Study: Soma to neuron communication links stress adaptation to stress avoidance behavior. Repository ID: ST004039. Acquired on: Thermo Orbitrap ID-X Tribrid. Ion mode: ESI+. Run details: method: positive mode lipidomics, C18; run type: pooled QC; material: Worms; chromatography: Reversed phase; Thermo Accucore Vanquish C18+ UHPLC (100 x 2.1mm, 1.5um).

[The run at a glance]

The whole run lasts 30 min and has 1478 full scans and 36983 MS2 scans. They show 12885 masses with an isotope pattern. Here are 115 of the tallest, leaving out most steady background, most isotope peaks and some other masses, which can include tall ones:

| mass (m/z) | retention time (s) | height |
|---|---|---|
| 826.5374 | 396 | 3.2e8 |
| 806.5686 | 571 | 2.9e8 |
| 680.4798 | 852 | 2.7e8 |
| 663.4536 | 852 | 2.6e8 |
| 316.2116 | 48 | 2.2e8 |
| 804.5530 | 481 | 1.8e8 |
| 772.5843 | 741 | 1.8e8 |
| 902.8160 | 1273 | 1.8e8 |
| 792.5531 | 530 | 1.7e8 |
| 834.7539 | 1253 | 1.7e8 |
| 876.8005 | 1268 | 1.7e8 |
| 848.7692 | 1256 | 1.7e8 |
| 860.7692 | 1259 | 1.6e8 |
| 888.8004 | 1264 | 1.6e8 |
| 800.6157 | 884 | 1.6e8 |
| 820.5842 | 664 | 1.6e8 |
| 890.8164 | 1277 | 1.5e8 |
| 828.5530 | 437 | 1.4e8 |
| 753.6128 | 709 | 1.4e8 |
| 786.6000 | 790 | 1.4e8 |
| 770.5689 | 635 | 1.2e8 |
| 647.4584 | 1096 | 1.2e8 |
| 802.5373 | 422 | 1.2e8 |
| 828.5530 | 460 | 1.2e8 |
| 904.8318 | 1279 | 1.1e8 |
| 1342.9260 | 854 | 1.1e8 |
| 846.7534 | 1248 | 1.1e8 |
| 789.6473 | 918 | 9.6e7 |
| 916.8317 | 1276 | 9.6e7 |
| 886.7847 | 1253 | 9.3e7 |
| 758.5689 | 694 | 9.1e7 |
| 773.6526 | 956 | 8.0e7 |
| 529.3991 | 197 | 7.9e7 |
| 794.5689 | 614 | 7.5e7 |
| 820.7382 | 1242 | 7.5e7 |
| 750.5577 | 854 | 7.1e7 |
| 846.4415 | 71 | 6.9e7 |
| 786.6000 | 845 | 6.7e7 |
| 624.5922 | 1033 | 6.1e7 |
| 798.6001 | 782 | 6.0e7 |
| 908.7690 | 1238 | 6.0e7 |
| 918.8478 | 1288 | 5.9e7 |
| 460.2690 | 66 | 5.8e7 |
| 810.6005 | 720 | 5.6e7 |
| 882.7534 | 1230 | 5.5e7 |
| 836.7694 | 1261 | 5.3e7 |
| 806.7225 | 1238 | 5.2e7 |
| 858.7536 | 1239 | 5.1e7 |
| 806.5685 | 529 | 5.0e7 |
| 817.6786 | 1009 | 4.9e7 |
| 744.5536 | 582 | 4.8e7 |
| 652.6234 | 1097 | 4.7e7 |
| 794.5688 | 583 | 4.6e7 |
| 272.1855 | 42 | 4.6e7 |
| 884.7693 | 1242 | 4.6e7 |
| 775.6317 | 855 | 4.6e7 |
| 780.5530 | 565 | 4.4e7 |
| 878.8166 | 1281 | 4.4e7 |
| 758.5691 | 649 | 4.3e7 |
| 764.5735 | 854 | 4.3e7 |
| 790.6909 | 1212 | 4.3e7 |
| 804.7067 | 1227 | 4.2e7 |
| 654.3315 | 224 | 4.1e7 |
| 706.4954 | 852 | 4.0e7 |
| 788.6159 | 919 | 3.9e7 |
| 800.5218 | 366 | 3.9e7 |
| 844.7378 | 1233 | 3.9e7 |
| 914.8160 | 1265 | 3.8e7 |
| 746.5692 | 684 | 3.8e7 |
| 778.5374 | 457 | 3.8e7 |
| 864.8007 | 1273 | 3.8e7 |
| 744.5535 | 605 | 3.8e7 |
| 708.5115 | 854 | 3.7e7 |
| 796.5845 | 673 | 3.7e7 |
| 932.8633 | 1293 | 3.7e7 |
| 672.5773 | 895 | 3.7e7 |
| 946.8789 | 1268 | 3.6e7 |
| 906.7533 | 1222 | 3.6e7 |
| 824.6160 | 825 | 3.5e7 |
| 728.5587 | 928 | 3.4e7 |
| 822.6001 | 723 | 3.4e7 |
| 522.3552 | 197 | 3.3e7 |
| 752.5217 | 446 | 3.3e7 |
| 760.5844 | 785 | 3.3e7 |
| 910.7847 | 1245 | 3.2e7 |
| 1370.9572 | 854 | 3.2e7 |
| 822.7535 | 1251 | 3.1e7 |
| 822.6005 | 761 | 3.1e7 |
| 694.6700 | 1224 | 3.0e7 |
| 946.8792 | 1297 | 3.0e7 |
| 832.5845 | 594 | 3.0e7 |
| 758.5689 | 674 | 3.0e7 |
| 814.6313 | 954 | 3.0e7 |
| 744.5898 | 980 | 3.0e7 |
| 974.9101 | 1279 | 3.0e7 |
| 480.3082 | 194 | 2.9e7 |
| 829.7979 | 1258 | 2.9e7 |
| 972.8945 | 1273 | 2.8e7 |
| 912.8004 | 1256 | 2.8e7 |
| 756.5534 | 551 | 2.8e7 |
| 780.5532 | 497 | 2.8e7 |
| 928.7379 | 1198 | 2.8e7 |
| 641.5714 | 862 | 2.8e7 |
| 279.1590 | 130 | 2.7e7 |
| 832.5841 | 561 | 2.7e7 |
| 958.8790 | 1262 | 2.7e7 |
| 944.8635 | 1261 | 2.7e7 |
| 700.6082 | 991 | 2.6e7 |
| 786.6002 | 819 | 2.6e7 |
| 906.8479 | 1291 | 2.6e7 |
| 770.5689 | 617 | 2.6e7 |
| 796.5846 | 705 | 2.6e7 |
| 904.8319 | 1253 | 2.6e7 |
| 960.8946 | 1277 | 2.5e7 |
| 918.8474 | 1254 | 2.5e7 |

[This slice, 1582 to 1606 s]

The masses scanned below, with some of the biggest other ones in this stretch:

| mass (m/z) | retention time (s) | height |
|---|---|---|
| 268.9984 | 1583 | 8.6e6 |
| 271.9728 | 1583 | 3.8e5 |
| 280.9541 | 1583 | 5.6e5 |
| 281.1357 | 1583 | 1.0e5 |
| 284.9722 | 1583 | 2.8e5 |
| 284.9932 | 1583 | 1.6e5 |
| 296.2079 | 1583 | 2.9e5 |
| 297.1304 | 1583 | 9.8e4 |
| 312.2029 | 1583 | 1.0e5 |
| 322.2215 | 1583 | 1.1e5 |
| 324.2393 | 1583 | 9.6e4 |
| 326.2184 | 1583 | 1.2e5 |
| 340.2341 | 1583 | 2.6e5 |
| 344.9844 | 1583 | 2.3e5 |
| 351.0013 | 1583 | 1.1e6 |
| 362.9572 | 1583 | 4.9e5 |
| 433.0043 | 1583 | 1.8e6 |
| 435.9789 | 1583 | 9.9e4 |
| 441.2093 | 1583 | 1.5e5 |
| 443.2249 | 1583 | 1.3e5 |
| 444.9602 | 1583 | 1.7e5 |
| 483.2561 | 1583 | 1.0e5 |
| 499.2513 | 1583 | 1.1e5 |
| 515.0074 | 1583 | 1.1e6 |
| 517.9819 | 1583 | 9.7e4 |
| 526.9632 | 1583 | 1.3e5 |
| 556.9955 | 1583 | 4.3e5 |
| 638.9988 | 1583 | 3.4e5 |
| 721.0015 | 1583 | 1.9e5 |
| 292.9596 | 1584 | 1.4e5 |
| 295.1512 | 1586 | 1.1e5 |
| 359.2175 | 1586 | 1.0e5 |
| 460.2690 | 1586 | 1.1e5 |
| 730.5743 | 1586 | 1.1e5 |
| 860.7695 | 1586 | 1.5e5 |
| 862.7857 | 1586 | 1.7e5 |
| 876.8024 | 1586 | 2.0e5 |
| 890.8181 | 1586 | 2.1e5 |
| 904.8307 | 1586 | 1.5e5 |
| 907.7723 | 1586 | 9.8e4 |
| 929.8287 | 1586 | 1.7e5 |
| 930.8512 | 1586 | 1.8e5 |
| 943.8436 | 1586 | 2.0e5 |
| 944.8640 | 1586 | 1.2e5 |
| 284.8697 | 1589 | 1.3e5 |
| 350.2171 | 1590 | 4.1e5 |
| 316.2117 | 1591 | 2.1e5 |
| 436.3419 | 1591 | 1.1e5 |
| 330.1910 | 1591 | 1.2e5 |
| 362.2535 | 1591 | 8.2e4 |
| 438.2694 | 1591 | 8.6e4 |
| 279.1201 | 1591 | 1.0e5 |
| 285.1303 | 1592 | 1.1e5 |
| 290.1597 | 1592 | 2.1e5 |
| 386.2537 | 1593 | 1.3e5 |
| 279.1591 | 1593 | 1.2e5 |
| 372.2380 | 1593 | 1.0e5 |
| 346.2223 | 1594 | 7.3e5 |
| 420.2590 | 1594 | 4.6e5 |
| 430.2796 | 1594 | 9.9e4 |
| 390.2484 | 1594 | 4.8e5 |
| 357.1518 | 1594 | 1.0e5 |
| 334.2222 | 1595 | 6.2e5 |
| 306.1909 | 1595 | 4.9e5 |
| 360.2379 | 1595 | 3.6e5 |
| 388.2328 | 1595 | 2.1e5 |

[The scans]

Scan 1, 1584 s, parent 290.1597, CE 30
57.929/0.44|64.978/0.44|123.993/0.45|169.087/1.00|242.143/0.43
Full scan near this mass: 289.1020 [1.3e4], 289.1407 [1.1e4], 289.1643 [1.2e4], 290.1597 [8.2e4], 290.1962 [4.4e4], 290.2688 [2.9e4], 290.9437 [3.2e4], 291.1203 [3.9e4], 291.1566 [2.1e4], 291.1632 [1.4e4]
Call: The ion is C13H24NO6+. A better scan would help confirm this. Much of the strong signal is not assigned to this ion. The spectrum may be mixed.

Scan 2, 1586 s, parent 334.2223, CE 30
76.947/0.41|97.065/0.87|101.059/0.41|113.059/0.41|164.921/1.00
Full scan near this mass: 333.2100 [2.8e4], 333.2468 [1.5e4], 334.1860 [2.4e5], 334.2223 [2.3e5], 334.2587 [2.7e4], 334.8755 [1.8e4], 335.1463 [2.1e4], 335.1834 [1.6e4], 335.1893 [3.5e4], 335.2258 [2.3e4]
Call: The ion is C16H32NO6+. A better scan would help confirm this. Estimated probability 0.93. The spectrum may be mixed.
Possible structures for C16H28O6 [M+NH4]+ (probability):
CCCCOC1C(C2COC(C)(C)O2)OC2OC(C)(C)OC21, p=0.21
other, p=0.79

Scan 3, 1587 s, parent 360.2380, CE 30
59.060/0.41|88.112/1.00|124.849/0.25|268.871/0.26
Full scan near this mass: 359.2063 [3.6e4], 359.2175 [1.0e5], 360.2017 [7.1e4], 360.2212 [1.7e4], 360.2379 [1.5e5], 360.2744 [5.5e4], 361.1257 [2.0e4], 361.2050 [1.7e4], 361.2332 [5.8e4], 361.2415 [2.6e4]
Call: Tentative composition C18H34NO6+. A better scan would help confirm this. Estimated probability 0.86.

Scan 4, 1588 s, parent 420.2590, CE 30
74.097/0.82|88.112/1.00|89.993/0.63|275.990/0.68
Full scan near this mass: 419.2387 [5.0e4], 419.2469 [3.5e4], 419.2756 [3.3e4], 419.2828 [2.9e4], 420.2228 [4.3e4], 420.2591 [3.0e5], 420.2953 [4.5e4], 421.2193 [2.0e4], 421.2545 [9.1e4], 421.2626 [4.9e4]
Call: Tentative composition C20H38NO8+. A better scan would help confirm this. Estimated probability 0.87.

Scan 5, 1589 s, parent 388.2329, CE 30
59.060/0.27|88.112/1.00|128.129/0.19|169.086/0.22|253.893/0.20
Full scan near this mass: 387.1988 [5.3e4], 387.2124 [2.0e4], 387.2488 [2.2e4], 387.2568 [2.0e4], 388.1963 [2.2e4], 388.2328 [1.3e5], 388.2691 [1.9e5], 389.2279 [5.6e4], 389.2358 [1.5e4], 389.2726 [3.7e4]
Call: Tentative composition C19H34NO7+. Another ion of the same compound would help confirm this. Estimated probability 0.73. The spectrum may be mixed.

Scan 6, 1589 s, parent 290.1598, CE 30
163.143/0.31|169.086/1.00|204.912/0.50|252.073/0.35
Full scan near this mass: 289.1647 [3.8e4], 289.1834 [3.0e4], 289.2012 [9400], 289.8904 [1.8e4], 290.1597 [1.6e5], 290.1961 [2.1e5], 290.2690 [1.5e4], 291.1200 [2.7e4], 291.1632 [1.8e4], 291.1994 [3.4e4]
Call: The ion is C13H24NO6+. A better scan would help confirm this. Much of the strong signal is not assigned to this ion. The spectrum may be mixed.

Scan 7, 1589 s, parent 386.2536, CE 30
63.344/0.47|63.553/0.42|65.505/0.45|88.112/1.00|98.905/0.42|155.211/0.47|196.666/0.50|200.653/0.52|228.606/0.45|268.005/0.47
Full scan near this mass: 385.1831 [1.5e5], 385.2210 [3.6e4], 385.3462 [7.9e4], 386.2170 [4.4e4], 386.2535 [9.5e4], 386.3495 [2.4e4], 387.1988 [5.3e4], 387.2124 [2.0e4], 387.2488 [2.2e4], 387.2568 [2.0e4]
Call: Tentative composition C20H36NO6+. A better scan would help confirm this. Much of the strong signal is not assigned to this ion. The spectrum may be mixed.

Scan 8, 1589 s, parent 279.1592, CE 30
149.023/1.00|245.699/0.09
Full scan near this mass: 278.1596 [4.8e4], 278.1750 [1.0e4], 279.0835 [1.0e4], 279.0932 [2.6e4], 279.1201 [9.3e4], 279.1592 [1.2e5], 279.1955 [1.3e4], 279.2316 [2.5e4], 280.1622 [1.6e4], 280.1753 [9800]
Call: The ion is C16H23O4+. A better scan would help confirm this. Estimated probability 0.96. The spectrum may be mixed.
Possible structures for C16H22O4 [M+H]+ (probability):
Dibutyl phthalate, CCCCOC(=O)c1ccccc1C(=O)OCCCC, p=0.23
Octyl hydrogen phthalate, CCCCCCCCOC(=O)c1ccccc1C(=O)O, p=0.04
Diisobutyl phthalate, CC(C)COC(=O)c1ccccc1C(=O)OCC(C)C, p=0.04
other, p=0.69

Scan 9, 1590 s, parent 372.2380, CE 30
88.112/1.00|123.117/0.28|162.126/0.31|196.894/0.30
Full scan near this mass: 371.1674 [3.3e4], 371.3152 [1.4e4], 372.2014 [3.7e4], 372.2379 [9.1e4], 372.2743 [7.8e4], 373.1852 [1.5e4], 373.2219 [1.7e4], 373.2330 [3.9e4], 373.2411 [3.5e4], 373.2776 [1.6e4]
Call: Tentative composition C19H34NO6+. Another ion of the same compound would help confirm this. Estimated probability 0.76. The spectrum may be mixed.

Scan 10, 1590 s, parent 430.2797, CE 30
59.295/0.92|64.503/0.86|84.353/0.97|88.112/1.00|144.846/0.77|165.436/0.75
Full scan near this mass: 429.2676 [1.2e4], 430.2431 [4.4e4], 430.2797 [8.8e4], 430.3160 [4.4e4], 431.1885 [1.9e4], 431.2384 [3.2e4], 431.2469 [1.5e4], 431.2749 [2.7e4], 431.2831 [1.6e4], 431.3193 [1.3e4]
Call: Tentative composition C22H40NO7+. Another ion of the same compound would help confirm this. Much of the strong signal is not assigned to this ion. The spectrum may be mixed.

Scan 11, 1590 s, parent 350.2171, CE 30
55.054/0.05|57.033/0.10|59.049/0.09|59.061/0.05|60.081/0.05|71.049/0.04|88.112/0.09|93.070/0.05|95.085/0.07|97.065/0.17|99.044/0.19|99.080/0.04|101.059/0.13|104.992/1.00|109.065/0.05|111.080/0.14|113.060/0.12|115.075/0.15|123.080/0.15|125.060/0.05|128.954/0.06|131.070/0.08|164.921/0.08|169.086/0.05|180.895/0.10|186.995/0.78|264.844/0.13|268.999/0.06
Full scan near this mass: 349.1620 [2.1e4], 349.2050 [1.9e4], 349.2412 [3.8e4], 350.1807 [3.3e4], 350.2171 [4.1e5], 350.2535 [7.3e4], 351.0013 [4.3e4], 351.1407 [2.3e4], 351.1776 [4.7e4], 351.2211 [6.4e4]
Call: Tentative composition C16H32NO7+. Much of the strong signal is not assigned to this ion.

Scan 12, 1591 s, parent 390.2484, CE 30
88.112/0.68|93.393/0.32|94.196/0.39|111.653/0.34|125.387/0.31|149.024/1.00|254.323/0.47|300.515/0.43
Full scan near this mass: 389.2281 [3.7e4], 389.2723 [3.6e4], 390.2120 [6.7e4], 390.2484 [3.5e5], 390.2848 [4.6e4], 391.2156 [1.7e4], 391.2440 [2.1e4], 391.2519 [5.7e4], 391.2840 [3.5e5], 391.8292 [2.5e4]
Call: Tentative composition C19H36NO7+. A better scan would help confirm this. Much of the strong signal is not assigned to this ion.

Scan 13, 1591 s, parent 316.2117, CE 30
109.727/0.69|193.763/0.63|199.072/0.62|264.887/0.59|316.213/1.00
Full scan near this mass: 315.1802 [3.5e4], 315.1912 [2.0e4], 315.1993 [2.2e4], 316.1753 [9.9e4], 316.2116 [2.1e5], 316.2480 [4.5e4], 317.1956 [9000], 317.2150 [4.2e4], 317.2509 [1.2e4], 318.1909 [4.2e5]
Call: Tentative composition C16H30NO5+. A better scan would help confirm this. Much of the strong signal is not assigned to this ion.

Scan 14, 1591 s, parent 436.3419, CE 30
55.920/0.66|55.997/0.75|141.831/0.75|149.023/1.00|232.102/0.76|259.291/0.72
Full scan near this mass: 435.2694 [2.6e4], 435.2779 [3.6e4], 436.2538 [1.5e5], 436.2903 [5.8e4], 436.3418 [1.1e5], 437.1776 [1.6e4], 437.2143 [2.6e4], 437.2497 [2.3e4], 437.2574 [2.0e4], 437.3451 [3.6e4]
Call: Tentative composition C26H46NO4+. A better scan would help confirm this. Much of the strong signal is not assigned to this ion. The spectrum may be mixed.

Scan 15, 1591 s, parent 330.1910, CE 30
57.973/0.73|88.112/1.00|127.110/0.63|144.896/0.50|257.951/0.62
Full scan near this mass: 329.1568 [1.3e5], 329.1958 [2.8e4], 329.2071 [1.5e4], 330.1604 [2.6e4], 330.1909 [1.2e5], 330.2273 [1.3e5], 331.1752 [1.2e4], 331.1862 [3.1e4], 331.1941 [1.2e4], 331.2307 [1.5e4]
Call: The ion is C16H28NO6+. A better scan would help confirm this. Much of the strong signal is not assigned to this ion. The spectrum may be mixed.

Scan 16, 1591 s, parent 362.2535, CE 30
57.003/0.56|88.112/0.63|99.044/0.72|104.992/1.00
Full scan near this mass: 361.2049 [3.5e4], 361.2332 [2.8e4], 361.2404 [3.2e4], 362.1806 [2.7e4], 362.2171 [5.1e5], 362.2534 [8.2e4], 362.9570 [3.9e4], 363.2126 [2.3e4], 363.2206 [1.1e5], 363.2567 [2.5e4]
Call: The ion is C18H36NO6+. A better scan would help confirm this. Much of the strong signal is not assigned to this ion. The spectrum may be mixed.

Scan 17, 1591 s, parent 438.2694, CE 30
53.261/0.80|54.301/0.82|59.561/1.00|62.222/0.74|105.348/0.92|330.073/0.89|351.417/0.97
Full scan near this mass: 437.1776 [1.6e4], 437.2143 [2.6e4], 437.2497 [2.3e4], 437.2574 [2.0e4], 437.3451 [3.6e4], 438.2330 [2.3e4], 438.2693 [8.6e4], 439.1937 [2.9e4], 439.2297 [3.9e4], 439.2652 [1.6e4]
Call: Tentative composition C20H40NO9+. Another ion of the same compound would help confirm this. Much of the strong signal is not assigned to this ion.

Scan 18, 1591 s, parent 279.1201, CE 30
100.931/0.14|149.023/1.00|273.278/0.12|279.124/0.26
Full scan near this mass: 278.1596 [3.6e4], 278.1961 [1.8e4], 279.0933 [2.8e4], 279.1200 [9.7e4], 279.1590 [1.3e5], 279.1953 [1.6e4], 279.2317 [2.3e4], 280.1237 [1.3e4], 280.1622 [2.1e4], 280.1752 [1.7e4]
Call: Tentative composition C13H20NaO5+. Another ion of the same compound would help confirm this. Estimated probability 0.76. The spectrum may be mixed.

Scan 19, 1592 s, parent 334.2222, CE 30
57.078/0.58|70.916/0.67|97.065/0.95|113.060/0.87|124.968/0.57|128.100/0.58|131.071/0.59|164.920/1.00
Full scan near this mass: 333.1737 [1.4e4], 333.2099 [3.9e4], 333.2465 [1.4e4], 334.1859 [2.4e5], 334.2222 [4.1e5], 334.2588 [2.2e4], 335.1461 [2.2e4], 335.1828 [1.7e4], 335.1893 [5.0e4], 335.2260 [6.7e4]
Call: The ion is C16H32NO6+. A better scan would help confirm this. Much of the strong signal is not assigned to this ion.

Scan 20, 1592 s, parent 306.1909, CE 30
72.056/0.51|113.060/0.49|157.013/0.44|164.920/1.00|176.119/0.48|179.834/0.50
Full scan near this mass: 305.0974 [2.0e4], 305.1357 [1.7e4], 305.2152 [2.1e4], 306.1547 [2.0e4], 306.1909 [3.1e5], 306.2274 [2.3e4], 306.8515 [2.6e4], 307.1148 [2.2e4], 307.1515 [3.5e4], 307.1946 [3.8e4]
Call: Tentative composition C14H28NO6+. A better scan would help confirm this. Estimated probability 0.74.

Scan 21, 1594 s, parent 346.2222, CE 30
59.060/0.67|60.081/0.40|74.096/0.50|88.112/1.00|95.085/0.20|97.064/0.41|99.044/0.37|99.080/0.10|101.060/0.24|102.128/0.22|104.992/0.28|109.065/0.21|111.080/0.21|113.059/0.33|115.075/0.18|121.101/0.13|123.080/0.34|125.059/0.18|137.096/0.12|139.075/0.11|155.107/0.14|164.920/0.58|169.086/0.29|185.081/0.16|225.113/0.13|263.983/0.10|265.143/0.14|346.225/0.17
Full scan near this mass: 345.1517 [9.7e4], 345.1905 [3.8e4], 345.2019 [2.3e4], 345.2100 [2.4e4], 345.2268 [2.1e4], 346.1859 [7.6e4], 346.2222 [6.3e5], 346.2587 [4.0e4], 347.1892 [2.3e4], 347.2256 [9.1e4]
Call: Tentative composition C17H32NO6+. Another ion of the same compound would help confirm this. Estimated probability 0.78.

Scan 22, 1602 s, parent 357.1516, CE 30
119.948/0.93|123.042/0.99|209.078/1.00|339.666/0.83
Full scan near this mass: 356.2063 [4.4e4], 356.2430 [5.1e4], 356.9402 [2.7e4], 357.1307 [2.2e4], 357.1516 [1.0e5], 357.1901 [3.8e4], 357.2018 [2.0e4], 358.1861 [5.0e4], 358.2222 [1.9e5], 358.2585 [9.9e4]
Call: Tentative composition C15H26NaO8+. Another ion of the same compound would help confirm this. Estimated probability 0.74. The spectrum may be mixed.

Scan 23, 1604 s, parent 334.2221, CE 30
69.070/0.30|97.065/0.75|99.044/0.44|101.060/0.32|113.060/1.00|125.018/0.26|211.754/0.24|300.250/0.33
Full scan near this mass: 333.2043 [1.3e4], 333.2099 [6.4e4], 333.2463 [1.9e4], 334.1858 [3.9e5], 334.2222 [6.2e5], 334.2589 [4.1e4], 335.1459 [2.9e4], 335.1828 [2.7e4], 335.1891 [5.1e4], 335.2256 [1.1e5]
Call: Tentative composition C16H32NO6+. Estimated probability 0.77.

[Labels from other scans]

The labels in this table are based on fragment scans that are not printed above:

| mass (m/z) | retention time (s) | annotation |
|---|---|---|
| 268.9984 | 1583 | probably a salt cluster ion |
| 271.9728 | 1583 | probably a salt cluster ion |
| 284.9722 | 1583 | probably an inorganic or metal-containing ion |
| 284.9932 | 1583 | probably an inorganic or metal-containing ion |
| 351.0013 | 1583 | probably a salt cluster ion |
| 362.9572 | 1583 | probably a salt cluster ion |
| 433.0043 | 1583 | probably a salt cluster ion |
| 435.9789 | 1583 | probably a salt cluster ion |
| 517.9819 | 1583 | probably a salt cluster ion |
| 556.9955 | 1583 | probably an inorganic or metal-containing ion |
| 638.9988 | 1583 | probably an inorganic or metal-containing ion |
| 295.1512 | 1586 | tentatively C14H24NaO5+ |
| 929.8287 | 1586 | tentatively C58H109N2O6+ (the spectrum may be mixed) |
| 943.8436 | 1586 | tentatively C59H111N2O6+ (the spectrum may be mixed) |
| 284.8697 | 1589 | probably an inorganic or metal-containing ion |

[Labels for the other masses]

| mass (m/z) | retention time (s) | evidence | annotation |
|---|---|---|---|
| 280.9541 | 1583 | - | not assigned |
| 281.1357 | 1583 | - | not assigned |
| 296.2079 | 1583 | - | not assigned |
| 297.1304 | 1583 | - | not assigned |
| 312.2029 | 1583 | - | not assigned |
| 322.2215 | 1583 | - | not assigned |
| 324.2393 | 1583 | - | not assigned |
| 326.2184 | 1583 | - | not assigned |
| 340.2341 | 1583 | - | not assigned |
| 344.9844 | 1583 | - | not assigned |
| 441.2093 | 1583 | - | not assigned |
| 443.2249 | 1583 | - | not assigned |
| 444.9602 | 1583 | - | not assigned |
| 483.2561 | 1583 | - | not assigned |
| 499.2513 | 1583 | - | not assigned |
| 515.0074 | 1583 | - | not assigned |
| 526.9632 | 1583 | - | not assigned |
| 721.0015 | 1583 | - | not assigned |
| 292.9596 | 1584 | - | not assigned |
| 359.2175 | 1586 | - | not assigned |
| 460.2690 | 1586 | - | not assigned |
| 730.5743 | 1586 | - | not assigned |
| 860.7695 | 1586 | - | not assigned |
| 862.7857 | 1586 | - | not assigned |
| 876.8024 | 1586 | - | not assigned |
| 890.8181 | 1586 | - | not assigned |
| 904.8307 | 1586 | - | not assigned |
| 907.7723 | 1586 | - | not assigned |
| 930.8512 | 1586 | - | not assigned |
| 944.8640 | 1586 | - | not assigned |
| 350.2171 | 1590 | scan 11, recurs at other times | tentatively C16H32NO7+ (the spectrum may be mixed) (perhaps background, or a peak's tail) |
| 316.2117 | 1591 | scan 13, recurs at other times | tentatively C16H30NO5+ (the spectrum may be mixed) (perhaps background, or a peak's tail) |
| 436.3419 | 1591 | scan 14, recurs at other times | tentatively C26H46NO4+ (the spectrum may be mixed) (perhaps background, or a peak's tail) |
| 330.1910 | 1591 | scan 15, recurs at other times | probably C16H28NO6+ (the spectrum may be mixed) (perhaps background, or a peak's tail) |
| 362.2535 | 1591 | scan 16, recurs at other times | probably C18H36NO6+ (the spectrum may be mixed) (perhaps background, or a peak's tail) |
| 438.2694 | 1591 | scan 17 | tentatively C20H40NO9+ (the spectrum may be mixed) |
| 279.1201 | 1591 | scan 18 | tentatively C13H20NaO5+ (the spectrum may be mixed) |
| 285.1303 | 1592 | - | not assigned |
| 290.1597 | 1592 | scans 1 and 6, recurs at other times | probably C13H24NO6+ (the spectrum may be mixed) (perhaps background, or a peak's tail) |
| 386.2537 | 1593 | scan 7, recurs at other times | tentatively C20H36NO6+ (the spectrum may be mixed) (perhaps background, or a peak's tail) |
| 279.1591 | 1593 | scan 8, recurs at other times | probably C16H23O4+ (the spectrum may be mixed) (perhaps background, or a peak's tail) |
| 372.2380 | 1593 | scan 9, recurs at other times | tentatively C19H34NO6+ (the spectrum may be mixed) (perhaps background, or a peak's tail) |
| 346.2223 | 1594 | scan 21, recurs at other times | tentatively C17H32NO6+ (perhaps background, or a peak's tail) |
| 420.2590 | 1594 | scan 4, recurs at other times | tentatively C20H38NO8+ (perhaps background, or a peak's tail) |
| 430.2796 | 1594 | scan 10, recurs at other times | tentatively C22H40NO7+ (the spectrum may be mixed) (perhaps background, or a peak's tail) |
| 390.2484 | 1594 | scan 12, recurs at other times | tentatively C19H36NO7+ (the spectrum may be mixed) (perhaps background, or a peak's tail) |
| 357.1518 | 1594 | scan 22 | tentatively C15H26NaO8+ (the spectrum may be mixed) |
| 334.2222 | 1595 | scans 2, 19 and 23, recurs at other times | probably C16H32NO6+ (the spectrum may be mixed) (perhaps background, or a peak's tail) |
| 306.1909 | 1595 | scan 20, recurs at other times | tentatively C14H28NO6+ (perhaps background, or a peak's tail) |
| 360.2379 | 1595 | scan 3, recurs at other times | tentatively C18H34NO6+ (perhaps background, or a peak's tail) |
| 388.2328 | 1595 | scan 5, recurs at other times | tentatively C19H34NO7+ (the spectrum may be mixed) (perhaps background, or a peak's tail) |